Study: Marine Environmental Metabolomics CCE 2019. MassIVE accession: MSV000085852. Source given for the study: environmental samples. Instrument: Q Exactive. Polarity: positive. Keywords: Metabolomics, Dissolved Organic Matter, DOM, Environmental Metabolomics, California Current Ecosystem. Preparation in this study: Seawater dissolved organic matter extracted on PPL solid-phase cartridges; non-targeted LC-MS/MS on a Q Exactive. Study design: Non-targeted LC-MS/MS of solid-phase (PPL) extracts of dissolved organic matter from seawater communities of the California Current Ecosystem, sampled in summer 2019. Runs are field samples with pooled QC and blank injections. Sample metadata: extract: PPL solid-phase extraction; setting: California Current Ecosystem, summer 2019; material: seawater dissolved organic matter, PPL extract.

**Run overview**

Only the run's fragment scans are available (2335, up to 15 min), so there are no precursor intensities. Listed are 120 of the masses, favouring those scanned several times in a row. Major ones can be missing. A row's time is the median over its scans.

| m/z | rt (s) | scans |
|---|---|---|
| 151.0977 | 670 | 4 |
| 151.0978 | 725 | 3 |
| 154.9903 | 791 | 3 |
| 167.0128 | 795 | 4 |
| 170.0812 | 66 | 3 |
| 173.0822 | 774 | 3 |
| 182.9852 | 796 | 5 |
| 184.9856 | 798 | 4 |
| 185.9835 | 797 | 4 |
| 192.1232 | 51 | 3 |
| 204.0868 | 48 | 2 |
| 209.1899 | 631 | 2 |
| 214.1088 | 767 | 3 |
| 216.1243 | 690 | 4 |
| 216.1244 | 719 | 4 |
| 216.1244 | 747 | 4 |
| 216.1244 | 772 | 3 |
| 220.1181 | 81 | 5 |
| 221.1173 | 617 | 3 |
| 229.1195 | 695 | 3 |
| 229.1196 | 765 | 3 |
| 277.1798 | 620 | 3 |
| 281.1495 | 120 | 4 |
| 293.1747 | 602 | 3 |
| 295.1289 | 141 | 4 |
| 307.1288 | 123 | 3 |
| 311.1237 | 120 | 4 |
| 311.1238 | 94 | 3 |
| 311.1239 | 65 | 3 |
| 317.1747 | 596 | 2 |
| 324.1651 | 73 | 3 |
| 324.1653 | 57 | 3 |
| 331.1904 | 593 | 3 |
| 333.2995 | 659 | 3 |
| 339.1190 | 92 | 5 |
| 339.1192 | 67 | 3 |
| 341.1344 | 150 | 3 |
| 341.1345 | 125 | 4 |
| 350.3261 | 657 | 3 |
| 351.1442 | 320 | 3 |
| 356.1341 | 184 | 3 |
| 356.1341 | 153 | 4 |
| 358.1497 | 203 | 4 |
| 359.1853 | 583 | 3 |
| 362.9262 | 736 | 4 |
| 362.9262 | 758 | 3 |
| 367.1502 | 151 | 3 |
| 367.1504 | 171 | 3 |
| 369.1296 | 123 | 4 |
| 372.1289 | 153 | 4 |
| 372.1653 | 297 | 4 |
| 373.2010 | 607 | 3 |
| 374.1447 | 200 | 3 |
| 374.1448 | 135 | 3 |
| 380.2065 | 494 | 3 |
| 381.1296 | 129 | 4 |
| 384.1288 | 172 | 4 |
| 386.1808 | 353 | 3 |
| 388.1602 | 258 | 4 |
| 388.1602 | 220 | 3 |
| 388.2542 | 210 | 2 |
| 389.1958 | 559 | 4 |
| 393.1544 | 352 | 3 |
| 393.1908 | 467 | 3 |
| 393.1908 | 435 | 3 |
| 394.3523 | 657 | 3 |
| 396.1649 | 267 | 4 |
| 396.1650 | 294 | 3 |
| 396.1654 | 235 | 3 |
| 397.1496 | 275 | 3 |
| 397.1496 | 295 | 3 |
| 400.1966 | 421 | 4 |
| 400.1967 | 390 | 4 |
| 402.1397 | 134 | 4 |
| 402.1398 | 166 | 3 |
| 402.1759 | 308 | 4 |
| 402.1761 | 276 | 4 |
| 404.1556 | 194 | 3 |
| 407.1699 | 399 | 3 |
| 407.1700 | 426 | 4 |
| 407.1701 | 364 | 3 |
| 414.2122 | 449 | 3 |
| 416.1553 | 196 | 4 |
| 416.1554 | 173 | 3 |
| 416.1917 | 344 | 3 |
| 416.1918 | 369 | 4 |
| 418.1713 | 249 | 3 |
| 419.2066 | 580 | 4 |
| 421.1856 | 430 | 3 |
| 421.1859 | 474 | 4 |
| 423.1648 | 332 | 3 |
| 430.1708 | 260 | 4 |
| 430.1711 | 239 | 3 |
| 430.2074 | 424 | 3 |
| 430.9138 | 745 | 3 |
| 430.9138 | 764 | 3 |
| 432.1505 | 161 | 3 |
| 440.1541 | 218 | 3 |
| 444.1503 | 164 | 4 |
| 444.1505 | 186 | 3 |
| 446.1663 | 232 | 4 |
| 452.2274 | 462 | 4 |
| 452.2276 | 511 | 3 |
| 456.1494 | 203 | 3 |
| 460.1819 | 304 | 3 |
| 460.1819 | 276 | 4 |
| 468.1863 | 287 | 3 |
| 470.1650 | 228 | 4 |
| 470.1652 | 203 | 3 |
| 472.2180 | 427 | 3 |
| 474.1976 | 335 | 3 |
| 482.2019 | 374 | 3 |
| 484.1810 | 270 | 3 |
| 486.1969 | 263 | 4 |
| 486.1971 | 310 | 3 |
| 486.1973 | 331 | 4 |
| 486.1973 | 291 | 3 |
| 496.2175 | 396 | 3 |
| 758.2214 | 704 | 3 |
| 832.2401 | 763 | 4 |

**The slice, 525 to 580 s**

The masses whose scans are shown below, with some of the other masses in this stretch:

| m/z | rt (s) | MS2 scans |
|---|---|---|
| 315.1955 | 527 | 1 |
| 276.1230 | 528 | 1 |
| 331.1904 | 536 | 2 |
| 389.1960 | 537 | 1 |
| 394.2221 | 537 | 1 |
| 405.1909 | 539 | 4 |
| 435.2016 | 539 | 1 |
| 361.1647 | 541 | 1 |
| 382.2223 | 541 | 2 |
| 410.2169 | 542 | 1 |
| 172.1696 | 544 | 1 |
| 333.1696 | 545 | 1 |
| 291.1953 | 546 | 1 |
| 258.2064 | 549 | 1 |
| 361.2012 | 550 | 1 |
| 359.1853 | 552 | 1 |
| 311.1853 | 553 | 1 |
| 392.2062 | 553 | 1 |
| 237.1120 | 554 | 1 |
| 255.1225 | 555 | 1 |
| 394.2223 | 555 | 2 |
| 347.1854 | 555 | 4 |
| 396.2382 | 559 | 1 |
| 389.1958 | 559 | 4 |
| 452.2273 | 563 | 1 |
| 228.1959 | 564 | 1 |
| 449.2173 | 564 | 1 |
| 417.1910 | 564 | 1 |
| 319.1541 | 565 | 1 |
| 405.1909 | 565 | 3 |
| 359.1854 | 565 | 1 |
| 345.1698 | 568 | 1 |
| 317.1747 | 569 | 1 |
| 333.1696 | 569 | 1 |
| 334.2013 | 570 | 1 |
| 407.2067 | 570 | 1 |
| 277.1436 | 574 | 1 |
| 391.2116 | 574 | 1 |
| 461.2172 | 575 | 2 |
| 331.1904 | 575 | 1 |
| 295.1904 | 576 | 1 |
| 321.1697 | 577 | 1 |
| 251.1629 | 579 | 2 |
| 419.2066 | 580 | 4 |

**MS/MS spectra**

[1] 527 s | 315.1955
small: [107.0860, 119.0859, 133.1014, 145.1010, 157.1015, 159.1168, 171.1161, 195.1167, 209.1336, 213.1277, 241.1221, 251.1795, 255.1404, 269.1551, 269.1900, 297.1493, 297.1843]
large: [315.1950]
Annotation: The ion is C20H27O3+.
Peak formulas, by exact mass:
- m/z 107.0860 C8H11+
- m/z 119.0859 C9H11+
- m/z 133.1014 C10H13+
- m/z 145.1010 C11H13+
- m/z 157.1015 C12H13+
- m/z 159.1168 C12H15+
- m/z 195.1167 C15H15+
- m/z 209.1336 C16H17+
- m/z 213.1277 C15H17O+
- m/z 241.1221 C16H17O2+ loss of C4H10O
- m/z 251.1795 C19H23+ loss of CH2O2 + H2O
- m/z 269.1551 C18H21O2+ loss of C2H6O
- m/z 269.1900 C19H25O+ loss of CH2O2
- m/z 315.1950 C20H27O3+ (precursor)

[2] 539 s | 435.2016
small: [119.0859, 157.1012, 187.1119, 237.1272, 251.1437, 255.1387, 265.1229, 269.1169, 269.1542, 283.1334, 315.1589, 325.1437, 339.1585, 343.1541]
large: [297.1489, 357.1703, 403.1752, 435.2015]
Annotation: Ion C23H31O8+, likely [M+H]+ of C23H30O8; structure open.
Peak formulas, by exact mass:
- m/z 119.0859 C9H11+
- m/z 157.1012 C12H13+
- m/z 187.1119 C13H15O+
- m/z 237.1272 C17H17O+
- m/z 251.1437 C18H19O+
- m/z 255.1387 C17H19O2+
- m/z 269.1542 C18H21O2+
- m/z 283.1334 C18H19O3+
- m/z 297.1489 C19H21O3+
- m/z 325.1437 C20H21O4+
- m/z 343.1541 C20H23O5+ loss of C3H8O3
- m/z 357.1703 C21H25O5+ loss of C2H6O3
- m/z 403.1752 C22H27O7+ loss of CH4O
- m/z 435.2015 C23H31O8+ (precursor)

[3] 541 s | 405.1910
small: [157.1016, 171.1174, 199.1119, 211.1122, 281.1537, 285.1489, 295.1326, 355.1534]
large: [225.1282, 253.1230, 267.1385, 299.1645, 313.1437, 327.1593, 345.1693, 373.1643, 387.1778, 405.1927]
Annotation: The ion is C22H29O7+.
Peak formulas, by exact mass:
- m/z 157.1016 C12H13+
- m/z 171.1174 C13H15+
- m/z 199.1119 C14H15O+
- m/z 211.1122 C15H15O+
- m/z 225.1282 C16H17O+
- m/z 253.1230 C17H17O2+
- m/z 267.1385 C18H19O2+
- m/z 281.1537 C19H21O2+
- m/z 285.1489 C18H21O3+
- m/z 299.1645 C19H23O3+
- m/z 313.1437 C19H21O4+ loss of C3H8O3
- m/z 327.1593 C20H23O4+ loss of C2H6O3
- m/z 405.1927 C22H29O7+ (precursor)

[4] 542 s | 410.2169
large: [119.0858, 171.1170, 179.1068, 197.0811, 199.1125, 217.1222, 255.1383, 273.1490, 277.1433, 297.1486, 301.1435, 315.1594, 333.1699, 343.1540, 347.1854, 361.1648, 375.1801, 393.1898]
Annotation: Ion C21H32NO7+, likely [M+NH4]+ of C21H28O7; structure open.
Peak formulas, by exact mass:
- m/z 119.0858 C9H11+
- m/z 171.1170 C13H15+
- m/z 179.1068 C11H15O2+
- m/z 197.0811 C10H13O4+
- m/z 199.1125 C14H15O+
- m/z 217.1222 C14H17O2+
- m/z 273.1490 C17H21O3+
- m/z 297.1486 C19H21O3+
- m/z 301.1435 C18H21O4+
- m/z 315.1594 C19H23O4+
- m/z 333.1699 C19H25O5+ loss of C2H7NO2
- m/z 343.1540 C20H23O5+
- m/z 347.1854 C20H27O5+ loss of CH5NO2
- m/z 361.1648 C20H25O6+
- m/z 375.1801 C21H27O6+ loss of H2O + NH3

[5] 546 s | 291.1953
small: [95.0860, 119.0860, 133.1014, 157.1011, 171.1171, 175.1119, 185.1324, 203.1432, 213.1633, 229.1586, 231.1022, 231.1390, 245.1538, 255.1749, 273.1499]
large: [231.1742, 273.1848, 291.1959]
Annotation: Ion C18H27O3+, likely [M+H]+ of C18H26O3; structure open.
Peak formulas, by exact mass:
- m/z 95.0860 C7H11+
- m/z 119.0860 C9H11+
- m/z 133.1014 C10H13+
- m/z 157.1011 C12H13+
- m/z 171.1171 C13H15+
- m/z 175.1119 C12H15O+
- m/z 185.1324 C14H17+
- m/z 203.1432 C14H19O+ loss of C4H8O2
- m/z 229.1586 C16H21O+ loss of C2H6O2
- m/z 231.1390 C15H19O2+ loss of C3H8O
- m/z 231.1742 C16H23O+ loss of C2H4O2
- m/z 245.1538 C16H21O2+ loss of C2H6O
- m/z 255.1749 C18H23O+ loss of 2 H2O
- m/z 291.1959 C18H27O3+ (precursor)

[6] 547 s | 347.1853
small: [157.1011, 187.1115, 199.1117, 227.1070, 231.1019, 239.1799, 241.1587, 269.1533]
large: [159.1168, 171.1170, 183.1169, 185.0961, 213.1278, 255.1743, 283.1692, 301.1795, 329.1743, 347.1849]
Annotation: Ion C20H27O5+, likely [M+H]+ of C20H26O5; structure open.
Peak formulas, by exact mass:
- m/z 157.1011 C12H13+
- m/z 159.1168 C12H15+
- m/z 171.1170 C13H15+
- m/z 183.1169 C14H15+
- m/z 185.0961 C13H13O+
- m/z 187.1115 C13H15O+
- m/z 199.1117 C14H15O+
- m/z 213.1278 C15H17O+
- m/z 227.1070 C15H15O2+
- m/z 231.1019 C14H15O3+
- m/z 239.1799 C18H23+
- m/z 241.1587 C17H21O+
- m/z 255.1743 C18H23O+ loss of C2H4O4
- m/z 283.1692 C19H23O2+ loss of CH2O2 + H2O
- m/z 347.1849 C20H27O5+ (precursor)

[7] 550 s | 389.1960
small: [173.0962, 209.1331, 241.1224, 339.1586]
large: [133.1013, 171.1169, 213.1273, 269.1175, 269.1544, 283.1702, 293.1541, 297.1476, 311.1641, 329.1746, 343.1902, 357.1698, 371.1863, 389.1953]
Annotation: Ion C22H29O6+, likely [M+H]+ of C22H28O6; structure open.
Peak formulas, by exact mass:
- m/z 133.1013 C10H13+
- m/z 171.1169 C13H15+
- m/z 173.0962 C12H13O+
- m/z 209.1331 C16H17+
- m/z 213.1273 C15H17O+
- m/z 241.1224 C16H17O2+
- m/z 269.1175 C17H17O3+
- m/z 269.1544 C18H21O2+
- m/z 283.1702 C19H23O2+
- m/z 293.1541 C20H21O2+
- m/z 357.1698 C21H25O5+ loss of CH4O
- m/z 371.1863 C22H27O5+ loss of H2O
- m/z 389.1953 C22H29O6+ (precursor)

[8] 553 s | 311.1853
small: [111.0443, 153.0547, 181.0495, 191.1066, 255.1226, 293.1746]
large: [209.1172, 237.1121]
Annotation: Ion C17H27O5+, likely [M+H]+ of C17H26O5; structure open.
Peak formulas, by exact mass:
- m/z 111.0443 C6H7O2+
- m/z 153.0547 C8H9O3+
- m/z 181.0495 C9H9O4+
- m/z 191.1066 C12H15O2+
- m/z 209.1172 C12H17O3+
- m/z 237.1121 C13H17O4+ loss of C4H10O
- m/z 255.1226 C13H19O5+ loss of C4H8

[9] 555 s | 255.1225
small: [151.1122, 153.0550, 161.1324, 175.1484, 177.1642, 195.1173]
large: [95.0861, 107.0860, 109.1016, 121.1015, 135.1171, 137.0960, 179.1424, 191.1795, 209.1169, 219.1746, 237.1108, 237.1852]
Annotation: Ion C13H19O5+, likely [M+H]+ of C13H18O5; structure open.
Peak formulas, by exact mass:
- m/z 95.0861 C7H11+
- m/z 107.0860 C8H11+
- m/z 109.1016 C8H13+
- m/z 121.1015 C9H13+
- m/z 135.1171 C10H15+
- m/z 137.0960 C9H13O+
- m/z 151.1122 C10H15O+
- m/z 153.0550 C8H9O3+
- m/z 209.1169 C12H17O3+ loss of CH2O2

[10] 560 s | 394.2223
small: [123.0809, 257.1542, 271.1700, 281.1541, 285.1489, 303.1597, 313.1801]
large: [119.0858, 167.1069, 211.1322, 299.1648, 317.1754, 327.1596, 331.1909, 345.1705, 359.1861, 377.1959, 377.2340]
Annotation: Ion C21H32NO6+, likely [M+NH4]+ of C21H28O6; structure open.
Peak formulas, by exact mass:
- m/z 119.0858 C9H11+
- m/z 123.0809 C8H11O+
- m/z 167.1069 C10H15O2+
- m/z 257.1542 C17H21O2+
- m/z 271.1700 C18H23O2+
- m/z 281.1541 C19H21O2+
- m/z 285.1489 C18H21O3+
- m/z 299.1648 C19H23O3+
- m/z 303.1597 C18H23O4+ loss of C3H9NO2
- m/z 313.1801 C20H25O3+
- m/z 317.1754 C19H25O4+ loss of C2H7NO2
- m/z 327.1596 C20H23O4+
- m/z 331.1909 C20H27O4+ loss of CH5NO2
- m/z 345.1705 C20H25O5+
- m/z 359.1861 C21H27O5+ loss of H2O + NH3
- m/z 377.1959 C21H29O6+ loss of NH3

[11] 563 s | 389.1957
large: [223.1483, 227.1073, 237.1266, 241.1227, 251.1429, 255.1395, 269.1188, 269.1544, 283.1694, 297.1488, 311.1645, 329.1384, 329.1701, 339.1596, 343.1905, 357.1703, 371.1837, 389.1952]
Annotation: Ion C22H29O6+, likely [M+H]+ of C22H28O6; structure open.
Peak formulas, by exact mass:
- m/z 223.1483 C17H19+
- m/z 227.1073 C15H15O2+
- m/z 241.1227 C16H17O2+
- m/z 251.1429 C18H19O+
- m/z 255.1395 C17H19O2+
- m/z 269.1188 C17H17O3+
- m/z 269.1544 C18H21O2+
- m/z 283.1694 C19H23O2+
- m/z 297.1488 C19H21O3+ loss of C3H8O3
- m/z 311.1645 C20H23O3+ loss of C2H6O3
- m/z 329.1384 C19H21O5+ loss of C3H8O
- m/z 339.1596 C21H23O4+
- m/z 343.1905 C21H27O4+ loss of CH2O2
- m/z 357.1703 C21H25O5+ loss of CH4O
- m/z 389.1952 C22H29O6+ (precursor)

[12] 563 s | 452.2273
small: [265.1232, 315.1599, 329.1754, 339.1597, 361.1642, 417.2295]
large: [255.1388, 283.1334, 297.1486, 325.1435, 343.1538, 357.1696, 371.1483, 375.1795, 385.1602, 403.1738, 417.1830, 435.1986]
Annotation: Ion C23H34NO8+, likely [M+NH4]+ of C23H30O8; structure open.

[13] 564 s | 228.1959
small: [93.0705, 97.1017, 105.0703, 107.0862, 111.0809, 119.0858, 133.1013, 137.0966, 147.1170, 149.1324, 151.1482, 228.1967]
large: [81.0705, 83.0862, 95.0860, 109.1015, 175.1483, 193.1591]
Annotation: The ion is C13H26NO2+. Likely class: Fatty Acyls.
Peak formulas, by exact mass:
- m/z 81.0705 C6H9+
- m/z 83.0862 C6H11+
- m/z 93.0705 C7H9+
- m/z 95.0860 C7H11+
- m/z 97.1017 C7H13+
- m/z 105.0703 C8H9+
- m/z 107.0862 C8H11+
- m/z 109.1015 C8H13+
- m/z 111.0809 C7H11O+
- m/z 119.0858 C9H11+
- m/z 133.1013 C10H13+
- m/z 147.1170 C11H15+
- m/z 149.1324 C11H17+
- m/z 151.1482 C11H19+ loss of C2H7NO2
- m/z 175.1483 C13H19+ loss of 2 H2O + NH3
- m/z 193.1591 C13H21O+ loss of H2O + NH3
- m/z 228.1967 C13H26NO2+ (precursor)

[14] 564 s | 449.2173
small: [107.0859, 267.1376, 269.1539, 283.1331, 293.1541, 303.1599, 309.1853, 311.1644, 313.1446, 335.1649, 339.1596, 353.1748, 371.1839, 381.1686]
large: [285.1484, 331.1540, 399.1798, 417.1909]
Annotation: Ion C24H33O8+, likely [M+H]+ of C24H32O8; structure open.
Peak formulas, by exact mass:
- m/z 107.0859 C8H11+
- m/z 269.1539 C18H21O2+
- m/z 283.1331 C18H19O3+
- m/z 303.1599 C18H23O4+
- m/z 309.1853 C21H25O2+
- m/z 311.1644 C20H23O3+
- m/z 313.1446 C19H21O4+
- m/z 331.1540 C19H23O5+
- m/z 335.1649 C22H23O3+
- m/z 339.1596 C21H23O4+
- m/z 353.1748 C22H25O4+
- m/z 417.1909 C23H29O7+ loss of CH4O

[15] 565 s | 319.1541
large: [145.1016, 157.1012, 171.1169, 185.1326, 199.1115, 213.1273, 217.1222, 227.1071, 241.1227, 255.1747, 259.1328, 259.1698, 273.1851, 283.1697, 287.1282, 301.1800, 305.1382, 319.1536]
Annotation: The ion is C18H23O5+.
Peak formulas, by exact mass:
- m/z 145.1016 C11H13+
- m/z 157.1012 C12H13+
- m/z 171.1169 C13H15+
- m/z 185.1326 C14H17+
- m/z 199.1115 C14H15O+
- m/z 213.1273 C15H17O+
- m/z 217.1222 C14H17O2+
- m/z 227.1071 C15H15O2+ loss of C3H8O3
- m/z 241.1227 C16H17O2+ loss of C2H6O3
- m/z 259.1328 C16H19O3+ loss of C2H4O2
- m/z 287.1282 C17H19O4+ loss of CH4O
- m/z 319.1536 C18H23O5+ (precursor)

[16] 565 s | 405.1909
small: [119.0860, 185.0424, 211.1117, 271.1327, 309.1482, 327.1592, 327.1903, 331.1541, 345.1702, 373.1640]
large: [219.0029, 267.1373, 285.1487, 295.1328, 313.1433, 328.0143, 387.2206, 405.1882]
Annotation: The ion is C22H29O7+.
Peak formulas, by exact mass:
- m/z 119.0860 C9H11+
- m/z 211.1117 C15H15O+
- m/z 285.1487 C18H21O3+
- m/z 327.1592 C20H23O4+ loss of C2H6O3
- m/z 331.1541 C19H23O5+ loss of C3H6O2
- m/z 345.1702 C20H25O5+ loss of C2H4O2
- m/z 405.1882 C22H29O7+ (precursor)
Structure candidates for C22H28O7 [M+H]+, most likely first:
- CC(=O)OCC12C(O)CC(C)C3(CC(c4ccoc4)OC3=O)C1CCCC21CO1 (0.13)
- C=C1CC23CC1(OC(C)=O)CCC2C12CCC(O)C(C)(C(=O)O1)C2C3C(=O)OC (0.03)
- none of these (0.84)

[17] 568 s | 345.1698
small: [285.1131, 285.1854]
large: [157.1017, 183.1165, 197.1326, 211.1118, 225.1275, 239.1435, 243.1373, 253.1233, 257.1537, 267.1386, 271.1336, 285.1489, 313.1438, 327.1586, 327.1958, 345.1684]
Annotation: Losses from the precursor: CH4O to 313.1438, C2H4O2 to 285.1489, C6H10O5 to 183.1165. By mass alone: 157.1017 C12H13+.

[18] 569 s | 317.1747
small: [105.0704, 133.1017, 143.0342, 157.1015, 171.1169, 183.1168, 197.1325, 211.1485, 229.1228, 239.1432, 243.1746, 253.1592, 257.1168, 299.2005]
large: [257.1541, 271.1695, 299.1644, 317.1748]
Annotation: The ion is C19H25O4+.
Peak formulas, by exact mass:
- m/z 105.0704 C8H9+
- m/z 133.1017 C10H13+
- m/z 143.0342 C6H7O4+
- m/z 157.1015 C12H13+
- m/z 171.1169 C13H15+
- m/z 183.1168 C14H15+
- m/z 197.1325 C15H17+
- m/z 211.1485 C16H19+
- m/z 229.1228 C15H17O2+ loss of C4H8O2
- m/z 239.1432 C17H19O+ loss of C2H6O3
- m/z 243.1746 C17H23O+ loss of C2H2O3
- m/z 253.1592 C18H21O+ loss of CH2O2 + H2O
- m/z 257.1541 C17H21O2+ loss of C2H4O2
- m/z 271.1695 C18H23O2+ loss of CH2O2
- m/z 299.1644 C19H23O3+ loss of H2O
- m/z 317.1748 C19H25O4+ (precursor)

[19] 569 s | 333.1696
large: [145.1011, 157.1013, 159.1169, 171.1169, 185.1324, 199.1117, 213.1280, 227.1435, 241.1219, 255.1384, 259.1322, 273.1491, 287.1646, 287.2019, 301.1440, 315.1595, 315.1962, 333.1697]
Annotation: The ion is C19H25O5+.
Peak formulas, by exact mass:
- m/z 145.1011 C11H13+
- m/z 157.1013 C12H13+
- m/z 159.1169 C12H15+
- m/z 171.1169 C13H15+
- m/z 185.1324 C14H17+
- m/z 199.1117 C14H15O+
- m/z 213.1280 C15H17O+
- m/z 227.1435 C16H19O+
- m/z 255.1384 C17H19O2+ loss of C2H6O3
- m/z 273.1491 C17H21O3+ loss of C2H4O2
- m/z 287.1646 C18H23O3+ loss of CH2O2
- m/z 301.1440 C18H21O4+ loss of CH4O
- m/z 315.1595 C19H23O4+ loss of H2O
- m/z 333.1697 C19H25O5+ (precursor)

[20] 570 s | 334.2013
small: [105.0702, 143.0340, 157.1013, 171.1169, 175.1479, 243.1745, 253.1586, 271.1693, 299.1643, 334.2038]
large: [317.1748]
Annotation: Ion C19H28NO4+, likely [M+NH4]+ of C19H24O4; structure open.
Peak formulas, by exact mass:
- m/z 105.0702 C8H9+
- m/z 143.0340 C6H7O4+
- m/z 157.1013 C12H13+
- m/z 171.1169 C13H15+
- m/z 175.1479 C13H19+
- m/z 243.1745 C17H23O+ loss of C2H5NO3
- m/z 253.1586 C18H21O+
- m/z 271.1693 C18H23O2+ loss of CH5NO2
- m/z 299.1643 C19H23O3+ loss of H2O + NH3
- m/z 317.1748 C19H25O4+ loss of NH3
- m/z 334.2038 C19H28NO4+ (precursor)

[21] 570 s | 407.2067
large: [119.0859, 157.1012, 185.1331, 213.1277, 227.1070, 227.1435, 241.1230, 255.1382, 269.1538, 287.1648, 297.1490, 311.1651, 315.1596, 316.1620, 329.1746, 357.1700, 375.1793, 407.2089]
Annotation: Ion C22H31O7+, likely [M+H]+ of C22H30O7; structure open.
Peak formulas, by exact mass:
- m/z 119.0859 C9H11+
- m/z 157.1012 C12H13+
- m/z 185.1331 C14H17+
- m/z 213.1277 C15H17O+
- m/z 227.1070 C15H15O2+
- m/z 227.1435 C16H19O+
- m/z 241.1230 C16H17O2+
- m/z 255.1382 C17H19O2+
- m/z 269.1538 C18H21O2+
- m/z 287.1648 C18H23O3+
- m/z 297.1490 C19H21O3+
- m/z 311.1651 C20H23O3+
- m/z 315.1596 C19H23O4+ loss of C3H8O3
- m/z 357.1700 C21H25O5+
- m/z 407.2089 C22H31O7+ (precursor)

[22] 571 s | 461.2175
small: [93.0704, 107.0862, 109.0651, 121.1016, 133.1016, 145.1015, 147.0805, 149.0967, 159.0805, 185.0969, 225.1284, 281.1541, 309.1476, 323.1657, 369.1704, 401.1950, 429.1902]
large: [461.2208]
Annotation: Ion formula probably C25H33O8+.
Peak formulas, by exact mass:
- m/z 93.0704 C7H9+
- m/z 107.0862 C8H11+
- m/z 109.0651 C7H9O+
- m/z 121.1016 C9H13+
- m/z 133.1016 C10H13+
- m/z 145.1015 C11H13+
- m/z 147.0805 C10H11O+
- m/z 149.0967 C10H13O+
- m/z 159.0805 C11H11O+
- m/z 185.0969 C13H13O+
- m/z 225.1284 C16H17O+
- m/z 281.1541 C19H21O2+
- m/z 323.1657 C21H23O3+
- m/z 369.1704 C22H25O5+ loss of C3H8O3
- m/z 461.2208 C25H33O8+ (precursor)

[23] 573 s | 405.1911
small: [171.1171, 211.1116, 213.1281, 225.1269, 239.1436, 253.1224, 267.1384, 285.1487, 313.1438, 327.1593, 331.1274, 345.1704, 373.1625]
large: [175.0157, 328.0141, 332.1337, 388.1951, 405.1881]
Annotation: Losses from the precursor: C2H4O2 to 345.1704. By mass alone: 171.1171 C13H15+.

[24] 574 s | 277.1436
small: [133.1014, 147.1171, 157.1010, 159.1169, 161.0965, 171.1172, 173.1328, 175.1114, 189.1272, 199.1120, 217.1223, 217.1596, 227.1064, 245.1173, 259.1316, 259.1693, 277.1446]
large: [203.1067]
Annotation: The ion is C16H21O4+.
Peak formulas, by exact mass:
- m/z 133.1014 C10H13+
- m/z 147.1171 C11H15+
- m/z 157.1010 C12H13+
- m/z 159.1169 C12H15+
- m/z 161.0965 C11H13O+
- m/z 171.1172 C13H15+
- m/z 173.1328 C13H17+
- m/z 175.1114 C12H15O+
- m/z 189.1272 C13H17O+ loss of C3H4O3
- m/z 199.1120 C14H15O+ loss of C2H6O3
- m/z 203.1067 C13H15O2+ loss of C3H6O2
- m/z 217.1223 C14H17O2+ loss of C2H4O2
- m/z 227.1064 C15H15O2+
- m/z 245.1173 C15H17O3+ loss of CH4O
- m/z 277.1446 C16H21O4+ (precursor)

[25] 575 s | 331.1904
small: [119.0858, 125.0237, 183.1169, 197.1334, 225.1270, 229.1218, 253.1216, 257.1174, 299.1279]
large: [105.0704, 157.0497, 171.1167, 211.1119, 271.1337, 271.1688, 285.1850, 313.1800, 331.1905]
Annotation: The ion is C20H27O4+.
Peak formulas, by exact mass:
- m/z 105.0704 C8H9+
- m/z 119.0858 C9H11+
- m/z 125.0237 C6H5O3+
- m/z 157.0497 C7H9O4+
- m/z 171.1167 C13H15+
- m/z 183.1169 C14H15+
- m/z 197.1334 C15H17+
- m/z 211.1119 C15H15O+
- m/z 257.1174 C16H17O3+ loss of C4H10O
- m/z 271.1337 C17H19O3+ loss of C3H8O
- m/z 285.1850 C19H25O2+ loss of CH2O2
- m/z 313.1800 C20H25O3+ loss of H2O
- m/z 331.1905 C20H27O4+ (precursor)

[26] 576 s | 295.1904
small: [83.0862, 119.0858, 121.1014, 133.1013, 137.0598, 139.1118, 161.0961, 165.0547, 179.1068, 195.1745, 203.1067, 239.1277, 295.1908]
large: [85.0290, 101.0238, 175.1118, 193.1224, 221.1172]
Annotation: Ion C17H27O4+, likely [M+H]+ of C17H26O4; structure open.
Peak formulas, by exact mass:
- m/z 83.0862 C6H11+
- m/z 85.0290 C4H5O2+
- m/z 101.0238 C4H5O3+
- m/z 119.0858 C9H11+
- m/z 121.1014 C9H13+
- m/z 133.1013 C10H13+
- m/z 137.0598 C8H9O2+
- m/z 139.1118 C9H15O+
- m/z 161.0961 C11H13O+
- m/z 165.0547 C9H9O3+
- m/z 175.1118 C12H15O+
- m/z 179.1068 C11H15O2+
- m/z 193.1224 C12H17O2+
- m/z 195.1745 C13H23O+
- m/z 221.1172 C13H17O3+ loss of C4H10O
- m/z 239.1277 C13H19O4+ loss of C4H8
- m/z 295.1908 C17H27O4+ (precursor)

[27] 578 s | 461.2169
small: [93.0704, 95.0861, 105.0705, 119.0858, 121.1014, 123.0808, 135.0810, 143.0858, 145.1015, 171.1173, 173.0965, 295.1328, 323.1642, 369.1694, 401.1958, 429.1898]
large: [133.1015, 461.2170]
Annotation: The ion is C25H33O8+.
Peak formulas, by exact mass:
- m/z 93.0704 C7H9+
- m/z 95.0861 C7H11+
- m/z 105.0705 C8H9+
- m/z 119.0858 C9H11+
- m/z 121.1014 C9H13+
- m/z 123.0808 C8H11O+
- m/z 133.1015 C10H13+
- m/z 135.0810 C9H11O+
- m/z 143.0858 C11H11+
- m/z 145.1015 C11H13+
- m/z 171.1173 C13H15+
- m/z 173.0965 C12H13O+
- m/z 323.1642 C21H23O3+
- m/z 401.1958 C23H29O6+ loss of C2H4O2
- m/z 461.2170 C25H33O8+ (precursor)

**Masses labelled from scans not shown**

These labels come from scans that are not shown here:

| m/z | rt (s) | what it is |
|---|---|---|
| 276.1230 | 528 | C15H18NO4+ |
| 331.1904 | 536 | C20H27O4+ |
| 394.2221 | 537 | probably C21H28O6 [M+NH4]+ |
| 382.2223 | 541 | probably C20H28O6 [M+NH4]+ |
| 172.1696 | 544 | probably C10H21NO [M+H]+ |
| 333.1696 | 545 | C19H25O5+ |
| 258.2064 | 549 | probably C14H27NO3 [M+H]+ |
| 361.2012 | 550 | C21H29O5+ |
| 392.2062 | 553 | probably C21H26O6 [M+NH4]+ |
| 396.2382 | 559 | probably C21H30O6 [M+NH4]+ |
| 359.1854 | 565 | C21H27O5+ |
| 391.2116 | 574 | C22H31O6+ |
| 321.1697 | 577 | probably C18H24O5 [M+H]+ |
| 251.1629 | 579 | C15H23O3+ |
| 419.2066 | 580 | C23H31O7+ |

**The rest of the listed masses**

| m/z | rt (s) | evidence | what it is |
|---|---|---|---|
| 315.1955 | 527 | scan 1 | C20H27O3+ |
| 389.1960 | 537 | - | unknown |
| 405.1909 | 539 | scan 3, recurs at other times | C22H29O7+ (perhaps background, or a peak's tail) |
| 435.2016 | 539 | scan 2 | probably C23H30O8 [M+H]+ |
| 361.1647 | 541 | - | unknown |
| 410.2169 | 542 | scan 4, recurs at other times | probably C21H28O7 [M+NH4]+ (perhaps background, or a peak's tail) |
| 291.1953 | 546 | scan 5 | probably C18H26O3 [M+H]+ |
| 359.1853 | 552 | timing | probably [M+H-H2O]+ of the molecule that gives 394.2223 (C21H28O6) |
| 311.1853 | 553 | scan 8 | probably C17H26O5 [M+H]+ |
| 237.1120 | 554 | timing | probably [M+H-H2O]+ of the molecule that gives 255.1225 (C13H18O5) |
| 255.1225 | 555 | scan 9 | probably C13H18O5 [M+H]+ |
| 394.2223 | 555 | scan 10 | probably C21H28O6 [M+NH4]+ |
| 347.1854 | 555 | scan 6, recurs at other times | probably C20H26O5 [M+H]+ (perhaps background, or a peak's tail) |
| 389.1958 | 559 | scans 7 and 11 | probably C22H28O6 [M+H]+ |
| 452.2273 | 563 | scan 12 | probably C23H30O8 [M+NH4]+ |
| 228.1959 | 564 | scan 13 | C13H26NO2+ |
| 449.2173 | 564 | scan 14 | probably C24H32O8 [M+H]+ |
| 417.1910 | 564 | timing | probably [M+H-H2O]+ of the molecule that gives 452.2273 (C23H30O8) |
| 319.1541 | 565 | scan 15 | C18H23O5+ |
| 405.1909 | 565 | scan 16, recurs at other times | C22H29O7+ (perhaps background, or a peak's tail) |
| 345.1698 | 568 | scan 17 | unknown |
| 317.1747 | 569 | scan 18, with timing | probably [M+H]+ of the molecule that gives 334.2013 (C19H24O4) |
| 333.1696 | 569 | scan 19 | C19H25O5+ |
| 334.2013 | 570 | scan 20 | probably C19H24O4 [M+NH4]+ |
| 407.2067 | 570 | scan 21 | probably C22H30O7 [M+H]+ |
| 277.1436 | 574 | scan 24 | C16H21O4+ |
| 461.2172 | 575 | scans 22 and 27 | tentatively C25H33O8+ |
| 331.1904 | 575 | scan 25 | C20H27O4+ |
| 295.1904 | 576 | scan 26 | probably C17H26O4 [M+H]+ |

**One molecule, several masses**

- At 555 s, 2 masses probably come from one molecule, C13H18O5: 255.1225 [M+H]+ and 237.1120 [M+H-H2O]+.
- At 555 s, 2 masses probably come from one molecule, C21H28O6: 394.2223 [M+NH4]+ and 359.1853 [M+H-H2O]+.
- At 563 s, 2 masses probably come from one molecule, C23H30O8: 452.2273 [M+NH4]+ and 417.1910 [M+H-H2O]+.
- At 570 s, 2 masses probably come from one molecule, C19H24O4: 334.2013 [M+NH4]+ and 317.1747 [M+H]+.